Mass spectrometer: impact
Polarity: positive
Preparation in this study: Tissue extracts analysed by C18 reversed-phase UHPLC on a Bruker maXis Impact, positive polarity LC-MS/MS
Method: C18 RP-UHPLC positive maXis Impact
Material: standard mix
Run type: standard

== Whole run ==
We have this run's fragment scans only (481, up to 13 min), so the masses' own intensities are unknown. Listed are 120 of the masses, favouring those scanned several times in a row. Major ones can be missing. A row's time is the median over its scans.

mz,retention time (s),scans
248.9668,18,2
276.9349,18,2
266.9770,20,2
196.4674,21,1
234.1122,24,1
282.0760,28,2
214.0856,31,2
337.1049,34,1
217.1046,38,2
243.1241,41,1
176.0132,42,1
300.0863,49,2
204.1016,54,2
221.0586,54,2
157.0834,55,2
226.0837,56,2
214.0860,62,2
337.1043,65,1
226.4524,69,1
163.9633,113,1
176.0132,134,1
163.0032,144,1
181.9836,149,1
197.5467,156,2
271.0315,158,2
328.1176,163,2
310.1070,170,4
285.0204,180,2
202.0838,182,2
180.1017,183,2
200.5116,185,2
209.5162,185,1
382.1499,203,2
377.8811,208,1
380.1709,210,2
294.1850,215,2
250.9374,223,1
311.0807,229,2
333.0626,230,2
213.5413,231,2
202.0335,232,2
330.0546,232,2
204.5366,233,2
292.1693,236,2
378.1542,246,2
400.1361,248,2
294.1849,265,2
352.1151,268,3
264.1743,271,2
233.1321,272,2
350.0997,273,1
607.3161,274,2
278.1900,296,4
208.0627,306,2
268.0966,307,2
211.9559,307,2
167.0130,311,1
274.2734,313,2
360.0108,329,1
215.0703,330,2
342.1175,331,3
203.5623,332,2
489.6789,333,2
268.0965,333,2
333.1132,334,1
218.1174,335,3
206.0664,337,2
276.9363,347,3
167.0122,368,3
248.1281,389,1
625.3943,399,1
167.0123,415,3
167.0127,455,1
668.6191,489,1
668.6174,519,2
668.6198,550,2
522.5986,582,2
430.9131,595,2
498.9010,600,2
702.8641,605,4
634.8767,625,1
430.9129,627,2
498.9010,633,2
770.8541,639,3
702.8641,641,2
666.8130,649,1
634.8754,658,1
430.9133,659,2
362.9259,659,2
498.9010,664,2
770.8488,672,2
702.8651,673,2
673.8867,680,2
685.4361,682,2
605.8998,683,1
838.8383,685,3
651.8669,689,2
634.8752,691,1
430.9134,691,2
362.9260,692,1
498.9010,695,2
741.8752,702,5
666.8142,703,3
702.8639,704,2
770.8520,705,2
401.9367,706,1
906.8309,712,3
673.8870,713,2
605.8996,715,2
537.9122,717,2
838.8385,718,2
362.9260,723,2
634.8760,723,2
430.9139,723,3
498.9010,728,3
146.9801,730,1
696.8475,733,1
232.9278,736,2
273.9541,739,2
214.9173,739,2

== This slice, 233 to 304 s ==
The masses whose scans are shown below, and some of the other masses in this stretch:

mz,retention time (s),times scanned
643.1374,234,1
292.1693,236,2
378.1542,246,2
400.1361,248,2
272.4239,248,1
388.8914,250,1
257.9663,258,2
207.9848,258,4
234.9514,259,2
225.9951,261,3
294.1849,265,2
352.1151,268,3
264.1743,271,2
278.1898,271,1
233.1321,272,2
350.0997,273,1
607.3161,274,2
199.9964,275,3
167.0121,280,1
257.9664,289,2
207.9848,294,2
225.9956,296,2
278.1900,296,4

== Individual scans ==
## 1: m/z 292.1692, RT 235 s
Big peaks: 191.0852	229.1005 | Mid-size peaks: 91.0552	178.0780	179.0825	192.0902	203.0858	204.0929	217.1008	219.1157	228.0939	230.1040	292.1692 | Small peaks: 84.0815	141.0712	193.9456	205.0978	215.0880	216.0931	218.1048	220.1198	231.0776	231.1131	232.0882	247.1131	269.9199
Ion formula C20H22NO+; adduct and structure open. Estimated probability 0.95.
Annotated peaks:
- 292.1692: C20H22NO+ precursor
- 247.1131: C18H15O+
- 229.1005: C18H13+
- 228.0939: C18H12+•
- 219.1157: C17H15+
- 217.1008: C17H13+
- 204.0929: C16H12+•
- 203.0858: C16H11+
- 191.0852: C15H11+
- 178.0780: C14H10+•
- 91.0552: C7H7+
- 84.0815: C5H10N+

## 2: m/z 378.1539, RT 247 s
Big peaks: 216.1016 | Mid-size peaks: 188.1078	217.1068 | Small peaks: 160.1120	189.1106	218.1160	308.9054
Ion formula C19H24NO7+; adduct and structure open. Estimated probability 0.98.
Annotated peaks:
- 216.1016: C13H14NO2+
- 188.1078: C12H14NO+
- 160.1120: C11H14N+

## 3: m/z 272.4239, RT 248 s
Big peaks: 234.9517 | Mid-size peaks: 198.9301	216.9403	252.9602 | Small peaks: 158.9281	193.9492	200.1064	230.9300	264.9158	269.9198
Reads as inorganic or metal-containing ion. Estimated probability 0.80.

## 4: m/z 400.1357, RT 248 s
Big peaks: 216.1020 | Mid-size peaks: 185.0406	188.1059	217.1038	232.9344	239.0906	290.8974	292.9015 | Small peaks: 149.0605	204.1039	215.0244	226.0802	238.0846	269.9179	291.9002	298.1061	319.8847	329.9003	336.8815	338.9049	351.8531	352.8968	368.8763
Ion formula C19H23NNaO7+; adduct and structure open. Another ion of the same compound would help confirm this. Estimated probability 0.96.
Annotated peaks:
- 238.0846: C13H13NNaO2+
- 216.1020: C13H14NO2+
- 149.0605: C9H9O2+

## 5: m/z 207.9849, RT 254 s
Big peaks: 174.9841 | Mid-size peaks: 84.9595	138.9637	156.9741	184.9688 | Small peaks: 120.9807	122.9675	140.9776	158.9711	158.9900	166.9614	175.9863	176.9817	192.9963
Reads as inorganic or metal-containing ion. Estimated probability 0.80.

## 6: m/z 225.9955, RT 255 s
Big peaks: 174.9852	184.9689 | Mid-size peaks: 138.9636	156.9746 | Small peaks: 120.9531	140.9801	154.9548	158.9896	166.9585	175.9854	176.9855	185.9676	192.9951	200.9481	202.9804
Reads as inorganic or metal-containing ion. Estimated probability 0.80.

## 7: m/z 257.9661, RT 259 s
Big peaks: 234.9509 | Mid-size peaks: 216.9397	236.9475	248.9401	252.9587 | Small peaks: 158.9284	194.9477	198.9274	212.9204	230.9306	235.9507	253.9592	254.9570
Reads as inorganic or metal-containing ion. Estimated probability 0.80.

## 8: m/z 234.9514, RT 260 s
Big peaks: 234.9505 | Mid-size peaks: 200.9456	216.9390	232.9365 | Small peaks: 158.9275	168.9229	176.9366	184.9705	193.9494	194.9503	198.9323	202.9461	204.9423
Reads as inorganic or metal-containing ion. Estimated probability 0.80.

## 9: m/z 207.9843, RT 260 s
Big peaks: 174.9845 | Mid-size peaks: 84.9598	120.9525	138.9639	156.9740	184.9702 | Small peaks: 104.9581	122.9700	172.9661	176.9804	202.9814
Reads as inorganic or metal-containing ion. Estimated probability 0.80.

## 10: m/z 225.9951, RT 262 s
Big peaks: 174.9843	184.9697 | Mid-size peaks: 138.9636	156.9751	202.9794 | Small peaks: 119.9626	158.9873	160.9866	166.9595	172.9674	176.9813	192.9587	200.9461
Reads as inorganic or metal-containing ion. Estimated probability 0.80.

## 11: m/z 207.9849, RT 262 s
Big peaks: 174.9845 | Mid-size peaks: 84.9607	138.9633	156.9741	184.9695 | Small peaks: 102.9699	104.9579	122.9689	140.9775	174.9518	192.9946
Reads as inorganic or metal-containing ion. Estimated probability 0.80.

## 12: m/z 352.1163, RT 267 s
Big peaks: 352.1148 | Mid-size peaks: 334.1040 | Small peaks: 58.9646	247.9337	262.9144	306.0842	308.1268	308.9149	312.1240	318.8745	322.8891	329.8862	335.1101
C18H19NNaO5+; most likely C18H19NO5 as [M+Na]+. No structure assigned. Another ion of the same compound would help confirm this. Estimated probability 0.87.
Annotated peaks:
- 352.1148: C18H19NNaO5+ precursor
- 334.1040: C18H17NNaO4+
- 312.1240: C18H18NO4+
- 308.1268: C17H19NNaO3+

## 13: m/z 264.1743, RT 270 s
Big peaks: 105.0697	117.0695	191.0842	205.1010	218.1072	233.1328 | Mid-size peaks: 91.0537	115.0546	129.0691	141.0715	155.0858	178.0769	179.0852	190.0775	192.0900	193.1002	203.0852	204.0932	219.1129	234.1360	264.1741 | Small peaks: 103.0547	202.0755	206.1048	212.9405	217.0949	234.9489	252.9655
Ion formula C19H22N+; adduct and structure open. Estimated probability 1.00.
Annotated peaks:
- 264.1741: C19H22N+ precursor
- 233.1328: C18H17+
- 205.1010: C16H13+
- 204.0932: C16H12+•
- 193.1002: C15H13+
- 190.0775: C15H10+•
- 179.0852: C14H11+
- 178.0769: C14H10+•
- 155.0858: C12H11+
- 129.0691: C10H9+
- 117.0695: C9H9+
- 115.0546: C9H7+
- 105.0697: C8H9+
- 103.0547: C8H7+
- 91.0537: C7H7+

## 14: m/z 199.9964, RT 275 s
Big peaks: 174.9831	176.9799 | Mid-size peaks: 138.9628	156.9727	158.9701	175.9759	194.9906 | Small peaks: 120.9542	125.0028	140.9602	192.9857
Reads as inorganic or metal-containing ion. Estimated probability 0.80.

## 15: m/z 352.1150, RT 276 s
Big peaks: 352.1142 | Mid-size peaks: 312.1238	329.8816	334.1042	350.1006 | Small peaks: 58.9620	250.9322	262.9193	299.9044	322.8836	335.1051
Best ion formula, uncertain: C18H19NNaO5+.

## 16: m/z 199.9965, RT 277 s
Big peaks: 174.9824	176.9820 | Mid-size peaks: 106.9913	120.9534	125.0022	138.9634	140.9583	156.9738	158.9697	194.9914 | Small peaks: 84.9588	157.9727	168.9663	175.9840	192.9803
Reads as inorganic or metal-containing ion. Estimated probability 0.80.

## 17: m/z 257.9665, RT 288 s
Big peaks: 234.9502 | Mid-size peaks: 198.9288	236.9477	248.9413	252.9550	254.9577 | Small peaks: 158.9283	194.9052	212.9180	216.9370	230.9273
Reads as inorganic or metal-containing ion. Estimated probability 0.80.

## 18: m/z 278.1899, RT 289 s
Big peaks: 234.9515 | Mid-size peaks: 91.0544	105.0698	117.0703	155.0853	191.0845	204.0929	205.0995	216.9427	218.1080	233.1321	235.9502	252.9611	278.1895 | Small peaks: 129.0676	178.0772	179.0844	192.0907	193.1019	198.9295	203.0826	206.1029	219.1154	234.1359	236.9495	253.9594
Ion formula C20H24N+; adduct and structure open.

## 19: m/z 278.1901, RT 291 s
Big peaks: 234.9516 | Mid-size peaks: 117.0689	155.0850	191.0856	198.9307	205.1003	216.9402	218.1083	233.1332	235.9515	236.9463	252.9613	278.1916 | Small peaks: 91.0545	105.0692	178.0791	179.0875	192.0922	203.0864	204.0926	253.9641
Ion formula C20H24N+; adduct and structure open. Much of the strong signal is not assigned to this ion.

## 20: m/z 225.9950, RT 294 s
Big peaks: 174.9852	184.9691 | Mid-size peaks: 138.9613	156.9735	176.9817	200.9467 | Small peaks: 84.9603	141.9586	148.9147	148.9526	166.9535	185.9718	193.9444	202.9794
Reads as inorganic or metal-containing ion. Estimated probability 0.80.

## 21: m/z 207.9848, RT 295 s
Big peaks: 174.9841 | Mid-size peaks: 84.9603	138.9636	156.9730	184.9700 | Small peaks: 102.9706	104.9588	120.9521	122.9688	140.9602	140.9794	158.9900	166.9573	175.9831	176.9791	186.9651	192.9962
Reads as inorganic or metal-containing ion. Estimated probability 0.80.

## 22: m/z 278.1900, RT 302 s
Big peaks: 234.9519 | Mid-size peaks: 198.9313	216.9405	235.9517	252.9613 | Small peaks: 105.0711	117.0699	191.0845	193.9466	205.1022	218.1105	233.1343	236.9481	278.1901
Not annotated.

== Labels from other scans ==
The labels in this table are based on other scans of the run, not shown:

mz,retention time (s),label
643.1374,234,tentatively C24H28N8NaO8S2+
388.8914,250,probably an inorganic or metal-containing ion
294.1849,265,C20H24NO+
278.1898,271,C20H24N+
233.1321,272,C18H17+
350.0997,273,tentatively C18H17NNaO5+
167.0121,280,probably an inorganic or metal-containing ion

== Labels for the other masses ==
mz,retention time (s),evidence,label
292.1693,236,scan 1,C20H22NO+
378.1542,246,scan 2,C19H24NO7+
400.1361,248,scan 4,probably C19H23NNaO7+
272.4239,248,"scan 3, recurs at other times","probably an inorganic or metal-containing ion (perhaps background, or a peak's tail)"
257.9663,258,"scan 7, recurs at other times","probably an inorganic or metal-containing ion (perhaps background, or a peak's tail)"
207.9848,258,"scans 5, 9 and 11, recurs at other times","probably an inorganic or metal-containing ion (perhaps background, or a peak's tail)"
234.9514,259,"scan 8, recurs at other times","probably an inorganic or metal-containing ion (perhaps background, or a peak's tail)"
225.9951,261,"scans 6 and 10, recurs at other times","probably an inorganic or metal-containing ion (perhaps background, or a peak's tail)"
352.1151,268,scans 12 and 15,probably C18H19NO5 [M+Na]+
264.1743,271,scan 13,C19H22N+
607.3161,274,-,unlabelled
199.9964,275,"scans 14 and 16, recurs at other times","probably an inorganic or metal-containing ion (perhaps background, or a peak's tail)"
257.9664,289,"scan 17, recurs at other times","probably an inorganic or metal-containing ion (perhaps background, or a peak's tail)"
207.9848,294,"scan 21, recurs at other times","probably an inorganic or metal-containing ion (perhaps background, or a peak's tail)"
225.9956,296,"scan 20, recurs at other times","probably an inorganic or metal-containing ion (perhaps background, or a peak's tail)"
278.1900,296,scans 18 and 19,probably C20H24N+